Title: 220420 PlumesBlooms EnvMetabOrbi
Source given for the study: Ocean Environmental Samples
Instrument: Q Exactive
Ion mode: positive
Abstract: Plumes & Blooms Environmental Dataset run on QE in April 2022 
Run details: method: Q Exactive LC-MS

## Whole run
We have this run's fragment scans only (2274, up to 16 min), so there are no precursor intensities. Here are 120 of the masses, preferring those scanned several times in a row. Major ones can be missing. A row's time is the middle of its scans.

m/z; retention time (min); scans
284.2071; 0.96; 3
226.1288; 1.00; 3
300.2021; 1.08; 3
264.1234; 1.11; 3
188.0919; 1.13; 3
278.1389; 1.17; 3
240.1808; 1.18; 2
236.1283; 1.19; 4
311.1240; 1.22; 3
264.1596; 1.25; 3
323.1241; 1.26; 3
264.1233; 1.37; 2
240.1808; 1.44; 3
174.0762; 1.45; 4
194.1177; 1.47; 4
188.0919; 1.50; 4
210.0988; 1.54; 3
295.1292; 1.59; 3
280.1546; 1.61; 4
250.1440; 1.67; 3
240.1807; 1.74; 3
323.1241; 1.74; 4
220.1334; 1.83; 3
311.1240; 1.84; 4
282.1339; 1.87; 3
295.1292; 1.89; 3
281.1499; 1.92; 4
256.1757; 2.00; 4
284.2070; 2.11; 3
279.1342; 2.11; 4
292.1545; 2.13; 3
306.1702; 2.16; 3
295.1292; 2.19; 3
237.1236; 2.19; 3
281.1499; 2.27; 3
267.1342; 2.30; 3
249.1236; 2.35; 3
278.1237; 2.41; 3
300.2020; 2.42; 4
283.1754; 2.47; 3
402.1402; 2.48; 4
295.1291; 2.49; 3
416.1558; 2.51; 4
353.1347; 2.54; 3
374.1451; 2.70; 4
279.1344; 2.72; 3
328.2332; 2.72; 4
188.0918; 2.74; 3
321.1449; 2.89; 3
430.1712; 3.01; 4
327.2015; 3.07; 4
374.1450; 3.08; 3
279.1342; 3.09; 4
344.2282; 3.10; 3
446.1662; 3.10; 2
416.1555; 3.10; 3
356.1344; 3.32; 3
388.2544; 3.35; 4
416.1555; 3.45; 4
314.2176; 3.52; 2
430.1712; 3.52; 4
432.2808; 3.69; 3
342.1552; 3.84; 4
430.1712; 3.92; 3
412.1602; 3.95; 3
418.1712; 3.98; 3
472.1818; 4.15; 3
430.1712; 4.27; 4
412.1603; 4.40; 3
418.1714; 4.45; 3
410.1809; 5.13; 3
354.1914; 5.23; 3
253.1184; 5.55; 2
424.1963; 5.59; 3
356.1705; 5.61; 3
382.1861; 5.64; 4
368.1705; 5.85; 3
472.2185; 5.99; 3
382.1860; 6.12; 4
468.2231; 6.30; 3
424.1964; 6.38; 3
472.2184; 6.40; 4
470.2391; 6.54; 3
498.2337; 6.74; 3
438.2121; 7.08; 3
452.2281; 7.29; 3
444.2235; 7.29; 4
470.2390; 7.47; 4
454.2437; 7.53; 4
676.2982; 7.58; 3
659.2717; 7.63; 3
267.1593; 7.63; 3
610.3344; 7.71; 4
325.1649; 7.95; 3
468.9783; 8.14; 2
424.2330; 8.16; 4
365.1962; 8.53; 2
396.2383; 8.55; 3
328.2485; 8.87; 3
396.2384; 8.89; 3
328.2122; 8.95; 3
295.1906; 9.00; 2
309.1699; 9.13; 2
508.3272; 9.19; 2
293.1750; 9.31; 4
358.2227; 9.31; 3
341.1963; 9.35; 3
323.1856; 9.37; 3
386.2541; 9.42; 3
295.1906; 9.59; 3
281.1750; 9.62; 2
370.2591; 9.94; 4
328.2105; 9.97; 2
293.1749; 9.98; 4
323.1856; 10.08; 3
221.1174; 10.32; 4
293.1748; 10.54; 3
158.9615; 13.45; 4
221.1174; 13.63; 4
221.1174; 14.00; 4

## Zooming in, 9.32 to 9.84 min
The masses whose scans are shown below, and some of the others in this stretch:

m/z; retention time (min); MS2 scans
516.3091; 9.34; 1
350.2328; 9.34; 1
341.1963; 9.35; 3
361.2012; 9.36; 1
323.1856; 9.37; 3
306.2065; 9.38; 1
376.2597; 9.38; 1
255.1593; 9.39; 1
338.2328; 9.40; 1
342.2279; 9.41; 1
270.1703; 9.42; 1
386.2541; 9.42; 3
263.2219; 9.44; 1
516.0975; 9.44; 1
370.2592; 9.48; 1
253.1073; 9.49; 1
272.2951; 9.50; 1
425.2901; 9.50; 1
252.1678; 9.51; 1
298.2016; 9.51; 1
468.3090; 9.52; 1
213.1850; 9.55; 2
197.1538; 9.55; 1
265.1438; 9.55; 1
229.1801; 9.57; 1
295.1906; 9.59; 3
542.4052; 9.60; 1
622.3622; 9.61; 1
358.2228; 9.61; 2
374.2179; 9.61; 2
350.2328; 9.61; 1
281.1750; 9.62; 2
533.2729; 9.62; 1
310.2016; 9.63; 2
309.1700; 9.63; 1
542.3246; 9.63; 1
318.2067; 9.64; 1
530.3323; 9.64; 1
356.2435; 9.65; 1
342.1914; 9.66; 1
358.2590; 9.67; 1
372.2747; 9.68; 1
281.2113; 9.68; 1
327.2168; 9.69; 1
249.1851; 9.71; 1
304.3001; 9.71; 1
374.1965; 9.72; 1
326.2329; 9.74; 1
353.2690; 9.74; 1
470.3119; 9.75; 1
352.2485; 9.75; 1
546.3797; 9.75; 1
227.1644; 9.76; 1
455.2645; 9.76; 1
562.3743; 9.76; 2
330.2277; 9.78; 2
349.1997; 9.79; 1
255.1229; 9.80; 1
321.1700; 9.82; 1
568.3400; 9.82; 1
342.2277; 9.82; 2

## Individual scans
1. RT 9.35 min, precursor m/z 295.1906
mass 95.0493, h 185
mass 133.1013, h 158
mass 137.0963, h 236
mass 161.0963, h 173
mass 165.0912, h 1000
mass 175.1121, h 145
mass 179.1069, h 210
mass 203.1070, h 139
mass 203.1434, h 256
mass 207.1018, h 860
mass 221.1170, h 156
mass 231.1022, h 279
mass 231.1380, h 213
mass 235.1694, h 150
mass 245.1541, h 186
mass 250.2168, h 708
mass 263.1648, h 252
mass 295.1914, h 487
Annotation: Ion formula C17H27O4+; adduct and structure open. Estimated probability 1.00.
Annotated peaks:
- 95.0493 C6H7O+
- 133.1013 C10H13+
- 137.0963 C9H13O+
- 161.0963 C11H13O+
- 165.0912 C10H13O2+
- 175.1121 C12H15O+
- 179.1069 C11H15O2+
- 203.1434 C14H19O+
- 207.1018 C12H15O3+
- 221.1170 C13H17O3+
- 231.1380 C15H19O2+
- 235.1694 C15H23O2+
- 245.1541 C16H21O2+
- 263.1648 C16H23O3+
- 295.1914 C17H27O4+ precursor

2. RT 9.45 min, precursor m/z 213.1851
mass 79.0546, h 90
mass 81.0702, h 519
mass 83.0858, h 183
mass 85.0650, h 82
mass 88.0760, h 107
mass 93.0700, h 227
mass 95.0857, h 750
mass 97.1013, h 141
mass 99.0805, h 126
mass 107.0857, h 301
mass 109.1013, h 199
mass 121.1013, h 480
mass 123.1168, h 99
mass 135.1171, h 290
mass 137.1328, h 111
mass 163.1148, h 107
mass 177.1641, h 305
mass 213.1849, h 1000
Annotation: Likely formula C13H24O2 ([M+H]+, ion C13H25O2+). Estimated probability 0.90.
Annotated peaks:
- 79.0546 C6H7+
- 81.0702 C6H9+
- 83.0858 C6H11+
- 85.0650 C5H9O+
- 93.0700 C7H9+
- 95.0857 C7H11+
- 97.1013 C7H13+
- 99.0805 C6H11O+
- 107.0857 C8H11+
- 109.1013 C8H13+
- 123.1168 C9H15+
- 135.1171 C10H15+
- 137.1328 C10H17+
- 177.1641 C13H21+
- 213.1849 C13H25O2+ precursor

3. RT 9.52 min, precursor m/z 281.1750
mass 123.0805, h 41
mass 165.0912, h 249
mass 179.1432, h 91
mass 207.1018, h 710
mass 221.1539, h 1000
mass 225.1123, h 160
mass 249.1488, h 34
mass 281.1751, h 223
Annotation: Ion formula C16H25O4+; adduct and structure open. Estimated probability 0.99.
Annotated peaks:
- 123.0805 C8H11O+
- 165.0912 C10H13O2+
- 179.1432 C12H19O+
- 207.1018 C12H15O3+
- 221.1539 C14H21O2+
- 225.1123 C12H17O4+
- 281.1751 C16H25O4+ precursor

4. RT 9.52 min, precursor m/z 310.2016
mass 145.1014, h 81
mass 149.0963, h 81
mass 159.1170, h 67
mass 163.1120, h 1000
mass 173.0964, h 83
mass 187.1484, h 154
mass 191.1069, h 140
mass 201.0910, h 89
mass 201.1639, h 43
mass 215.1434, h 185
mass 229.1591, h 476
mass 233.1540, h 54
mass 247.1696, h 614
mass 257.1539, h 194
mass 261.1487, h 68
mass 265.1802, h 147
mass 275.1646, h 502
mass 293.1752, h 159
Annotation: Ion formula C17H28NO4+; adduct and structure open. Estimated probability 1.00.
Annotated peaks:
- 145.1014 C11H13+
- 149.0963 C10H13O+
- 159.1170 C12H15+
- 163.1120 C11H15O+
- 187.1484 C14H19+
- 191.1069 C12H15O2+
- 201.1639 C15H21+
- 215.1434 C15H19O+
- 229.1591 C16H21O+
- 233.1540 C15H21O2+
- 247.1696 C16H23O2+
- 257.1539 C17H21O2+
- 261.1487 C16H21O3+
- 265.1802 C16H25O3+
- 275.1646 C17H23O3+
- 293.1752 C17H25O4+

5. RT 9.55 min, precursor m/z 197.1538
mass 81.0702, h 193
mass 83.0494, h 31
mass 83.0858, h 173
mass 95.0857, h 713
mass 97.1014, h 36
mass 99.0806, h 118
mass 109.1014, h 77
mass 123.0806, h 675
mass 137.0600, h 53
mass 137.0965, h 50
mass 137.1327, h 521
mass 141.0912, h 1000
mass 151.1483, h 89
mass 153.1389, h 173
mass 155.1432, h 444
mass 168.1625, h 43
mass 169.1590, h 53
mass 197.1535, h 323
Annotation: Ion formula C12H21O2+; adduct and structure open. Estimated probability 1.00.
Annotated peaks:
- 81.0702 C6H9+
- 83.0858 C6H11+
- 95.0857 C7H11+
- 99.0806 C6H11O+
- 109.1014 C8H13+
- 123.0806 C8H11O+
- 137.0965 C9H13O+
- 137.1327 C10H17+
- 141.0912 C8H13O2+
- 151.1483 C11H19+
- 155.1432 C10H19O+
- 169.1590 C11H21O+
- 197.1535 C12H21O2+ precursor

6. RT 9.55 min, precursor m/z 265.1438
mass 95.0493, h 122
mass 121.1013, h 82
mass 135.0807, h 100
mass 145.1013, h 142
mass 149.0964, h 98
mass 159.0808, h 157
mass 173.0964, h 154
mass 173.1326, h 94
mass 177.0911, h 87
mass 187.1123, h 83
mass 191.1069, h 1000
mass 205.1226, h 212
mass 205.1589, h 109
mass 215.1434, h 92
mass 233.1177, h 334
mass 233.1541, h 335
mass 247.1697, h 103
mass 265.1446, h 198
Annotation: Ion formula C15H21O4+; adduct and structure open. Estimated probability 1.00.
Annotated peaks:
- 95.0493 C6H7O+
- 121.1013 C9H13+
- 135.0807 C9H11O+
- 145.1013 C11H13+
- 149.0964 C10H13O+
- 159.0808 C11H11O+
- 173.0964 C12H13O+
- 173.1326 C13H17+
- 177.0911 C11H13O2+
- 187.1123 C13H15O+
- 191.1069 C12H15O2+
- 205.1226 C13H17O2+
- 233.1177 C14H17O3+
- 265.1446 C15H21O4+ precursor

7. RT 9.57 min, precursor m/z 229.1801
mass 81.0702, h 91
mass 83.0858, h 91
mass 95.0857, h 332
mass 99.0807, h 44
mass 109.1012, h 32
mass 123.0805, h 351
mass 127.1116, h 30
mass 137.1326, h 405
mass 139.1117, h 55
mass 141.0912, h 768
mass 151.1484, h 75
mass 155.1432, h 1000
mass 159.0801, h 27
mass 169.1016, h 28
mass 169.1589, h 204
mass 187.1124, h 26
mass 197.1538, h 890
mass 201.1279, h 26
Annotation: Likely formula C13H24O3 ([M+H]+, ion C13H25O3+). Estimated probability 0.99.
Annotated peaks:
- 81.0702 C6H9+
- 83.0858 C6H11+
- 95.0857 C7H11+
- 99.0807 C6H11O+
- 123.0805 C8H11O+
- 137.1326 C10H17+
- 139.1117 C9H15O+
- 141.0912 C8H13O2+
- 151.1484 C11H19+
- 155.1432 C10H19O+
- 169.1589 C11H21O+
- 197.1538 C12H21O2+

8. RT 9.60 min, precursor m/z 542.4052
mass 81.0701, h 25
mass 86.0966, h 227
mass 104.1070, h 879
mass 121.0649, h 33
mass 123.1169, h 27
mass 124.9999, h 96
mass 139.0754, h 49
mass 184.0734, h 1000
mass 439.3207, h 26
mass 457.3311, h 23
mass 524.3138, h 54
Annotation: Small ions: 104.1070 C5H14NO+, 86.0966 C5H12N+. Often a marker: 104.1070 (choline); isomers are possible.

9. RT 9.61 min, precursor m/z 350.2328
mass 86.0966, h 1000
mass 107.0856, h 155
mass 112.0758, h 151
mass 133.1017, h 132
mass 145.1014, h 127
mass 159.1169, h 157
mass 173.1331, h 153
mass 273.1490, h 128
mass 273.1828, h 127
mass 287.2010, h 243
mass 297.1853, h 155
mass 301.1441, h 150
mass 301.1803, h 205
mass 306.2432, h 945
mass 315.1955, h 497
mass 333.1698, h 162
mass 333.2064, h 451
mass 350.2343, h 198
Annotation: Ion formula C20H32NO4+; adduct and structure open. Estimated probability 1.00.
Annotated peaks:
- 107.0856 C8H11+
- 133.1017 C10H13+
- 145.1014 C11H13+
- 159.1169 C12H15+
- 173.1331 C13H17+
- 273.1490 C17H21O3+
- 287.2010 C19H27O2+
- 297.1853 C20H25O2+
- 301.1803 C19H25O3+
- 306.2432 C19H32NO2+
- 315.1955 C20H27O3+
- 333.2064 C20H29O4+
- 350.2343 C20H32NO4+ precursor

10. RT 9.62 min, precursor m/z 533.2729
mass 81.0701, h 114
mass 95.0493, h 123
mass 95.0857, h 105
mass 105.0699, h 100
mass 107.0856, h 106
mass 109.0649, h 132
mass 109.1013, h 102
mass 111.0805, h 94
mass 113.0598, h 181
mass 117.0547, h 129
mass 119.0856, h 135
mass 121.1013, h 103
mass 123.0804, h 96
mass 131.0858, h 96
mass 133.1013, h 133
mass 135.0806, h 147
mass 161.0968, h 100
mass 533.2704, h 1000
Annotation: Likely formula C27H42O9 ([M+Na]+, ion C27H42NaO9+). This scan alone may not settle the call. Estimated probability 0.90.
Annotated peaks:
- 81.0701 C6H9+
- 95.0493 C6H7O+
- 95.0857 C7H11+
- 105.0699 C8H9+
- 107.0856 C8H11+
- 109.0649 C7H9O+
- 109.1013 C8H13+
- 111.0805 C7H11O+
- 113.0598 C6H9O2+
- 117.0547 C5H9O3+
- 119.0856 C9H11+
- 121.1013 C9H13+
- 123.0804 C8H11O+
- 131.0858 C10H11+
- 133.1013 C10H13+
- 135.0806 C9H11O+
- 161.0968 C11H13O+
- 533.2704 C27H42NaO9+ precursor

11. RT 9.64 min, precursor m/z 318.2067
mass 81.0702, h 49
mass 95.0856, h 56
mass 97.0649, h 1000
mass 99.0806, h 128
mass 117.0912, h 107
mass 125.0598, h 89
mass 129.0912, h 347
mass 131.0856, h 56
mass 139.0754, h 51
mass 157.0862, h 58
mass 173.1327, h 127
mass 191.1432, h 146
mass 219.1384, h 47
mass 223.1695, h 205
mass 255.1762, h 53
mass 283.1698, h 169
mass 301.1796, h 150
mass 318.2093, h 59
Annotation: Ion formula C19H28NO3+; adduct and structure open. Estimated probability 0.98.
Annotated peaks:
- 81.0702 C6H9+
- 95.0856 C7H11+
- 97.0649 C6H9O+
- 99.0806 C6H11O+
- 117.0912 C6H13O2+
- 125.0598 C7H9O2+
- 129.0912 C7H13O2+
- 131.0856 C10H11+
- 139.0754 C8H11O2+
- 157.0862 C8H13O3+
- 173.1327 C13H17+
- 191.1432 C13H19O+
- 219.1384 C14H19O2+
- 223.1695 C14H23O2+
- 283.1698 C19H23O2+
- 301.1796 C19H25O3+
- 318.2093 C19H28NO3+ precursor

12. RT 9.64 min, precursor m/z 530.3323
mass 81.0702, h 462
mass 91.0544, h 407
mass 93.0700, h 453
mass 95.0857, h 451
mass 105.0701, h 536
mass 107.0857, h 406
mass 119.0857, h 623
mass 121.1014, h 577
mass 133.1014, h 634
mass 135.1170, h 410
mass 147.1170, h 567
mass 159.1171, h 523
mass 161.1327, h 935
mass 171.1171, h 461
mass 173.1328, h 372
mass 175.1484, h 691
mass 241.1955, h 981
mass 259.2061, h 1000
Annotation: Likely formula C27H44O9 ([M+NH4]+, ion C27H48NO9+). Estimated probability 0.97.
Annotated peaks:
- 81.0702 C6H9+
- 91.0544 C7H7+
- 93.0700 C7H9+
- 95.0857 C7H11+
- 105.0701 C8H9+
- 107.0857 C8H11+
- 119.0857 C9H11+
- 121.1014 C9H13+
- 133.1014 C10H13+
- 135.1170 C10H15+
- 147.1170 C11H15+
- 159.1171 C12H15+
- 161.1327 C12H17+
- 171.1171 C13H15+
- 173.1328 C13H17+
- 175.1484 C13H19+
- 241.1955 C18H25+
- 259.2061 C18H27O+

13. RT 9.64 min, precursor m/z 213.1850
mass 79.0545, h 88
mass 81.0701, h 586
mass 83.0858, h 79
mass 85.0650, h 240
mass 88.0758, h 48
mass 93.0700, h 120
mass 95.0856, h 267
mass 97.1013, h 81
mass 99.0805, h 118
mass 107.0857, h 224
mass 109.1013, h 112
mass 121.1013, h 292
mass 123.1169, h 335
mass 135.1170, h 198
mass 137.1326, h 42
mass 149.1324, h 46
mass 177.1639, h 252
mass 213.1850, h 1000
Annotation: Likely formula C13H24O2 ([M+H]+, ion C13H25O2+). Estimated probability 0.88.
Annotated peaks:
- 79.0545 C6H7+
- 81.0701 C6H9+
- 83.0858 C6H11+
- 85.0650 C5H9O+
- 93.0700 C7H9+
- 95.0856 C7H11+
- 97.1013 C7H13+
- 99.0805 C6H11O+
- 107.0857 C8H11+
- 109.1013 C8H13+
- 123.1169 C9H15+
- 135.1170 C10H15+
- 137.1326 C10H17+
- 149.1324 C11H17+
- 177.1639 C13H21+
- 213.1850 C13H25O2+ precursor

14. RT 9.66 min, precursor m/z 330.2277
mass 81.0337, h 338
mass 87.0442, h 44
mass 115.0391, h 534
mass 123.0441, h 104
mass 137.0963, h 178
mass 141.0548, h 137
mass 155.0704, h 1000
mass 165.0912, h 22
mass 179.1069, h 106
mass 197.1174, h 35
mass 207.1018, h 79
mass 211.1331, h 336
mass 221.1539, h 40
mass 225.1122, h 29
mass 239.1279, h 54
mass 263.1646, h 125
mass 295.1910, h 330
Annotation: Likely formula C17H28O5 ([M+NH4]+, ion C17H32NO5+). Estimated probability 0.95.
Annotated peaks:
- 81.0337 C5H5O+
- 87.0442 C4H7O2+
- 115.0391 C5H7O3+
- 123.0441 C7H7O2+
- 137.0963 C9H13O+
- 141.0548 C7H9O3+
- 155.0704 C8H11O3+
- 179.1069 C11H15O2+
- 211.1331 C12H19O3+
- 263.1646 C16H23O3+
- 295.1910 C17H27O4+

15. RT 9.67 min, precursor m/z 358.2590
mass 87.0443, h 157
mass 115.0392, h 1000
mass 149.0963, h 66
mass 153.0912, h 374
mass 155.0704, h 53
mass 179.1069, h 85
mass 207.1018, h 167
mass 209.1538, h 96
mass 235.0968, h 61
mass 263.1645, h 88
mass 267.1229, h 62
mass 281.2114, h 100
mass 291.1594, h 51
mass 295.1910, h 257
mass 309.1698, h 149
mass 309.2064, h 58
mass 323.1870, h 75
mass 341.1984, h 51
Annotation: Likely formula C19H32O5 ([M+NH4]+, ion C19H36NO5+). Estimated probability 0.86.
Annotated peaks:
- 87.0443 C4H7O2+
- 115.0392 C5H7O3+
- 149.0963 C10H13O+
- 153.0912 C9H13O2+
- 155.0704 C8H11O3+
- 179.1069 C11H15O2+
- 209.1538 C13H21O2+
- 263.1645 C16H23O3+
- 281.2114 C17H29O3+
- 295.1910 C17H27O4+
- 309.2064 C18H29O4+

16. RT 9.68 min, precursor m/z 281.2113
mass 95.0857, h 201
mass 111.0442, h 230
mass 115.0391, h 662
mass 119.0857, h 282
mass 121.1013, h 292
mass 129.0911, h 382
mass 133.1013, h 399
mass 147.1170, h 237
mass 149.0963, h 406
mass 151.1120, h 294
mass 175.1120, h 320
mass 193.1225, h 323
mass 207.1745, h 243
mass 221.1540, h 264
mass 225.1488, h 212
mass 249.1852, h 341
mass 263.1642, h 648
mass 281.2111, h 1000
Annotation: Ion formula C17H29O3+; adduct and structure open. Estimated probability 0.91.
Annotated peaks:
- 95.0857 C7H11+
- 111.0442 C6H7O2+
- 115.0391 C5H7O3+
- 119.0857 C9H11+
- 121.1013 C9H13+
- 129.0911 C7H13O2+
- 133.1013 C10H13+
- 147.1170 C11H15+
- 149.0963 C10H13O+
- 151.1120 C10H15O+
- 193.1225 C12H17O2+
- 207.1745 C14H23O+
- 221.1540 C14H21O2+
- 225.1488 C13H21O3+
- 249.1852 C16H25O2+
- 281.2111 C17H29O3+ precursor

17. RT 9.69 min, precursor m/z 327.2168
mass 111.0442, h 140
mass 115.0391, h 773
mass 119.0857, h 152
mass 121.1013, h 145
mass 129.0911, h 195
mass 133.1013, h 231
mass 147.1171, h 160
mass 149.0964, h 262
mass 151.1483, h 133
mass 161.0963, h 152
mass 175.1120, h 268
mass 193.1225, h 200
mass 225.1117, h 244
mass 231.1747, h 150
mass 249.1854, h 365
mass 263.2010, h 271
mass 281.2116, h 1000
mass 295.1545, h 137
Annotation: Tentative composition C18H31O5+. Estimated probability 0.87.
Annotated peaks:
- 111.0442 C6H7O2+
- 115.0391 C5H7O3+
- 119.0857 C9H11+
- 121.1013 C9H13+
- 129.0911 C7H13O2+
- 133.1013 C10H13+
- 147.1171 C11H15+
- 149.0964 C10H13O+
- 151.1483 C11H19+
- 161.0963 C11H13O+
- 175.1120 C12H15O+
- 193.1225 C12H17O2+
- 225.1117 C12H17O4+
- 231.1747 C16H23O+
- 249.1854 C16H25O2+
- 263.2010 C17H27O2+
- 281.2116 C17H29O3+

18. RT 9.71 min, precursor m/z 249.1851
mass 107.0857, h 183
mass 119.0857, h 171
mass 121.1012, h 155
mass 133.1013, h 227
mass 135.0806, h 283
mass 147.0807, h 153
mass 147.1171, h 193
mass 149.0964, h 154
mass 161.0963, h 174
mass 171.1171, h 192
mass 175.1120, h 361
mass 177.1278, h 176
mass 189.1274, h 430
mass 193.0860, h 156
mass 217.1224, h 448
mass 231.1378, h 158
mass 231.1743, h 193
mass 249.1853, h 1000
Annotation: Ion formula C16H25O2+; adduct and structure open. Estimated probability 1.00.
Annotated peaks:
- 107.0857 C8H11+
- 119.0857 C9H11+
- 121.1012 C9H13+
- 133.1013 C10H13+
- 135.0806 C9H11O+
- 147.0807 C10H11O+
- 147.1171 C11H15+
- 149.0964 C10H13O+
- 161.0963 C11H13O+
- 171.1171 C13H15+
- 175.1120 C12H15O+
- 177.1278 C12H17O+
- 189.1274 C13H17O+
- 231.1743 C16H23O+
- 249.1853 C16H25O2+ precursor

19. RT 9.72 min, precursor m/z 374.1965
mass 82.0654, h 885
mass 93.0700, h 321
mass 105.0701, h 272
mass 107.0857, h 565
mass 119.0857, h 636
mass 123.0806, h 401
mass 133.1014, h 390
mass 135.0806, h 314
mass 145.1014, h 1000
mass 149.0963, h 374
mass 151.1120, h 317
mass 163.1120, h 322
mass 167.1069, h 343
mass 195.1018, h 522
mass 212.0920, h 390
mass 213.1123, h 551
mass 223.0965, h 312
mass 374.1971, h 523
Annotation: Ion formula C21H28NO5+; adduct and structure open. Estimated probability 0.99.
Annotated peaks:
- 82.0654 C5H8N+
- 93.0700 C7H9+
- 105.0701 C8H9+
- 107.0857 C8H11+
- 119.0857 C9H11+
- 123.0806 C8H11O+
- 133.1014 C10H13+
- 135.0806 C9H11O+
- 145.1014 C11H13+
- 149.0963 C10H13O+
- 151.1120 C10H15O+
- 163.1120 C11H15O+
- 167.1069 C10H15O2+
- 195.1018 C11H15O3+
- 212.0920 C10H14NO4+
- 213.1123 C11H17O4+
- 223.0965 C12H15O4+
- 374.1971 C21H28NO5+ precursor

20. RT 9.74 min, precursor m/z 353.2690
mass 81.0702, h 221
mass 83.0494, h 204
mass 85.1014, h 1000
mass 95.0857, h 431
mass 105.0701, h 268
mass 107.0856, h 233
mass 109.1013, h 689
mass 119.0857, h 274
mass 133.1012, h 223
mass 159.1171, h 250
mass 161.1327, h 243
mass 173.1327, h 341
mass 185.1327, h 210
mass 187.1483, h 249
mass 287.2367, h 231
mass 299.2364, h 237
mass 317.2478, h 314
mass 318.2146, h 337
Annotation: Likely formula C21H36O4 ([M+H]+, ion C21H37O4+). Estimated probability 0.86.
Annotated peaks:
- 81.0702 C6H9+
- 83.0494 C5H7O+
- 85.1014 C6H13+
- 95.0857 C7H11+
- 105.0701 C8H9+
- 107.0856 C8H11+
- 109.1013 C8H13+
- 119.0857 C9H11+
- 133.1012 C10H13+
- 159.1171 C12H15+
- 161.1327 C12H17+
- 173.1327 C13H17+
- 185.1327 C14H17+
- 187.1483 C14H19+
- 287.2367 C20H31O+
- 299.2364 C21H31O+
- 317.2478 C21H33O2+

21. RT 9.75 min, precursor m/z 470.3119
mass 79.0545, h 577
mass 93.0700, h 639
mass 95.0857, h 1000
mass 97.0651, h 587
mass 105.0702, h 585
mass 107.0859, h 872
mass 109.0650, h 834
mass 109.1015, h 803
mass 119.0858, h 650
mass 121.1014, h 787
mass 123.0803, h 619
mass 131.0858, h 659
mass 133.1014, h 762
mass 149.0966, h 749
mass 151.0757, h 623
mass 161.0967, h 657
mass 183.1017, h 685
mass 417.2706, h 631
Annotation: Tentative composition C25H44NO7+. Estimated probability 0.54.
Annotated peaks:
- 79.0545 C6H7+
- 93.0700 C7H9+
- 95.0857 C7H11+
- 97.0651 C6H9O+
- 105.0702 C8H9+
- 107.0859 C8H11+
- 109.0650 C7H9O+
- 109.1015 C8H13+
- 119.0858 C9H11+
- 121.1014 C9H13+
- 123.0803 C8H11O+
- 131.0858 C10H11+
- 133.1014 C10H13+
- 149.0966 C10H13O+
- 151.0757 C9H11O2+
- 161.0967 C11H13O+
- 183.1017 C10H15O3+

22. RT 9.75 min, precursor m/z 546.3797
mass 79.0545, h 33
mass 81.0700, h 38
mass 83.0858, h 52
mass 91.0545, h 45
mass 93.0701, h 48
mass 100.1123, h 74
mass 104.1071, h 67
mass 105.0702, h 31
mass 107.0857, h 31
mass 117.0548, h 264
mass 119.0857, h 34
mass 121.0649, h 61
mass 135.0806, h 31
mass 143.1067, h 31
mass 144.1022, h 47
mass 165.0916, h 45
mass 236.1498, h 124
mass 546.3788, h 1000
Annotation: Fragments are those of a lyso-DGTS or lyso-DGTA betaine lipid. Mass fits LDGTS 22:6, C32H51NO6, as [M+H]+.
Annotated peaks:
- 79.0545 C6H7+
- 81.0700 C6H9+
- 83.0858 C6H11+
- 91.0545 C7H7+
- 93.0701 C7H9+
- 100.1123 C6H14N+
- 105.0702 C8H9+
- 107.0857 C8H11+
- 117.0548 C5H9O3+
- 119.0857 C9H11+
- 121.0649 C8H9O+
- 135.0806 C9H11O+
- 143.1067 C8H15O2+
- 144.1022 C7H14NO2+
- 165.0916 C10H13O2+
- 236.1498 C10H22NO5+
- 546.3788 C32H52NO6+ precursor

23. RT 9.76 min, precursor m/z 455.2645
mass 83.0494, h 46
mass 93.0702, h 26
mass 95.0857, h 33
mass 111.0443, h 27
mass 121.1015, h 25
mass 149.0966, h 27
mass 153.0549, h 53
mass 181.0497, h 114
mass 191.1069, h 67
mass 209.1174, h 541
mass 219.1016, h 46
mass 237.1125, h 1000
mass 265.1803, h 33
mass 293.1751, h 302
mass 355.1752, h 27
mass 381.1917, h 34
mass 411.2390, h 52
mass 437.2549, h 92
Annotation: Tentative composition C24H39O8+. Estimated probability 0.72.
Annotated peaks:
- 83.0494 C5H7O+
- 153.0549 C8H9O3+
- 181.0497 C9H9O4+
- 191.1069 C12H15O2+
- 209.1174 C12H17O3+
- 219.1016 C13H15O3+
- 237.1125 C13H17O4+
- 293.1751 C17H25O4+
- 411.2390 C22H35O7+
- 437.2549 C24H37O7+

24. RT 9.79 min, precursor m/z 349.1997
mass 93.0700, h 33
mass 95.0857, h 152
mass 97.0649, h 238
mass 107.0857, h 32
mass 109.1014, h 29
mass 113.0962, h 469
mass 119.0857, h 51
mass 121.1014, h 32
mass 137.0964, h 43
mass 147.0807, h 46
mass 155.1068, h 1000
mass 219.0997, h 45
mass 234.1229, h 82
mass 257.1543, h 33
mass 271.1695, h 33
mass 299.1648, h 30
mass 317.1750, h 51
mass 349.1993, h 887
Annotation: Likely formula C20H28O5 ([M+H]+, ion C20H29O5+). Estimated probability 0.82.
Annotated peaks:
- 95.0857 C7H11+
- 97.0649 C6H9O+
- 113.0962 C7H13O+
- 119.0857 C9H11+
- 137.0964 C9H13O+
- 147.0807 C10H11O+
- 155.1068 C9H15O2+
- 317.1750 C19H25O4+
- 349.1993 C20H29O5+ precursor

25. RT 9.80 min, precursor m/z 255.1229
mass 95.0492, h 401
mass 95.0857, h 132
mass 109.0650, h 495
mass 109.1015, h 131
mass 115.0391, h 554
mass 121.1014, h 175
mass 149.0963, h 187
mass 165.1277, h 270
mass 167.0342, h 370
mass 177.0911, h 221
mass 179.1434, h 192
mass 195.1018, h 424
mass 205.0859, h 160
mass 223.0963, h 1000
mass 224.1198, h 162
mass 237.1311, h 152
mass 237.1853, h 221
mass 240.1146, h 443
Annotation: Likely formula C13H18O5 ([M+H]+, ion C13H19O5+). Estimated probability 0.85.
Annotated peaks:
- 95.0492 C6H7O+
- 95.0857 C7H11+
- 109.0650 C7H9O+
- 109.1015 C8H13+
- 115.0391 C5H7O3+
- 121.1014 C9H13+
- 149.0963 C10H13O+
- 165.1277 C11H17O+
- 167.0342 C8H7O4+
- 177.0911 C11H13O2+
- 195.1018 C11H15O3+
- 205.0859 C12H13O3+
- 223.0963 C12H15O4+

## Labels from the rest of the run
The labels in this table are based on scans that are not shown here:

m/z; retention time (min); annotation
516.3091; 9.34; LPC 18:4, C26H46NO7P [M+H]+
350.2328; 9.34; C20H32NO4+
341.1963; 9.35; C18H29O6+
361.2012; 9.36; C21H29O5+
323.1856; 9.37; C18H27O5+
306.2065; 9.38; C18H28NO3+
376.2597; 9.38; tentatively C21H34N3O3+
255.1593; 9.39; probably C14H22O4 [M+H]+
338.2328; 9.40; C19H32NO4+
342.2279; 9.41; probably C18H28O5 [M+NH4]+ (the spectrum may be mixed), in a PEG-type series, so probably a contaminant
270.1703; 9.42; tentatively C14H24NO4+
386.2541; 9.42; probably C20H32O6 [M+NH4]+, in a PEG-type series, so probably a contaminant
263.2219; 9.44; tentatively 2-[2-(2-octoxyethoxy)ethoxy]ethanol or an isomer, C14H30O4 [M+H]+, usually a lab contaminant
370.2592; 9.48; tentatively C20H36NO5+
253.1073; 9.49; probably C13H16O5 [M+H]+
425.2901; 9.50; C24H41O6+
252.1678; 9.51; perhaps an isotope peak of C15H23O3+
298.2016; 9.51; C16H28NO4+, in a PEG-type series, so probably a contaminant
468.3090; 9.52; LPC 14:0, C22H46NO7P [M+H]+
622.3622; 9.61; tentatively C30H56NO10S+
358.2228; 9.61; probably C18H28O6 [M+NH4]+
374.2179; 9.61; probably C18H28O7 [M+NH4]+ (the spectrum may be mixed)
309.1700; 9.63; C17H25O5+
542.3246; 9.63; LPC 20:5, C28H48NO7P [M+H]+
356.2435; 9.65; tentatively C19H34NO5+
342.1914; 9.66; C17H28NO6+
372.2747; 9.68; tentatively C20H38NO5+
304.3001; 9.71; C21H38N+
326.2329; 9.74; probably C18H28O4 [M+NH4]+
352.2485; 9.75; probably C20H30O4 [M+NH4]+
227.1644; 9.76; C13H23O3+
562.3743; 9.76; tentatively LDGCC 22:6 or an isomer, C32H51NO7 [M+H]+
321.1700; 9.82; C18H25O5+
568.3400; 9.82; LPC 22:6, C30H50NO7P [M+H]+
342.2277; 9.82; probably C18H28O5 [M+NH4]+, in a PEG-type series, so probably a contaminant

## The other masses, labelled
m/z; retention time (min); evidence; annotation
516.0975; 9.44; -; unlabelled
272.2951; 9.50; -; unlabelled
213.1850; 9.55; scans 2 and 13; probably C13H24O2 [M+H]+
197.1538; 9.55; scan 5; C12H21O2+
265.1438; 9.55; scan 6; C15H21O4+
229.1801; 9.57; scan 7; probably C13H24O3 [M+H]+
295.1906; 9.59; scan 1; C17H27O4+
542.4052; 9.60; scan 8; unlabelled
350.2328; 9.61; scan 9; C20H32NO4+
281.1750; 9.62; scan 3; C16H25O4+
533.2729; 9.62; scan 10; probably C27H42O9 [M+Na]+
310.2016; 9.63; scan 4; C17H28NO4+
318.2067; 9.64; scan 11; C19H28NO3+
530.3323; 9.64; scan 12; probably C27H44O9 [M+NH4]+
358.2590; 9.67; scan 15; probably C19H32O5 [M+NH4]+
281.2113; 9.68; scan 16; C17H29O3+
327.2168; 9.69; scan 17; tentatively C18H31O5+
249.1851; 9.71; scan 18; C16H25O2+
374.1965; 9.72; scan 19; C21H28NO5+
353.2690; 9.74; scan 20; probably C21H36O4 [M+H]+
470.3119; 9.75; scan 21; tentatively C25H44NO7+
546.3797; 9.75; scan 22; LDGTS 22:6, C32H51NO6 [M+H]+
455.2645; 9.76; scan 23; tentatively C24H39O8+
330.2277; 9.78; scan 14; probably C17H28O5 [M+NH4]+
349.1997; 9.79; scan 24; probably C20H28O5 [M+H]+
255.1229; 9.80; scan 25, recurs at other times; probably C13H18O5 [M+H]+ (perhaps background, or a peak's tail)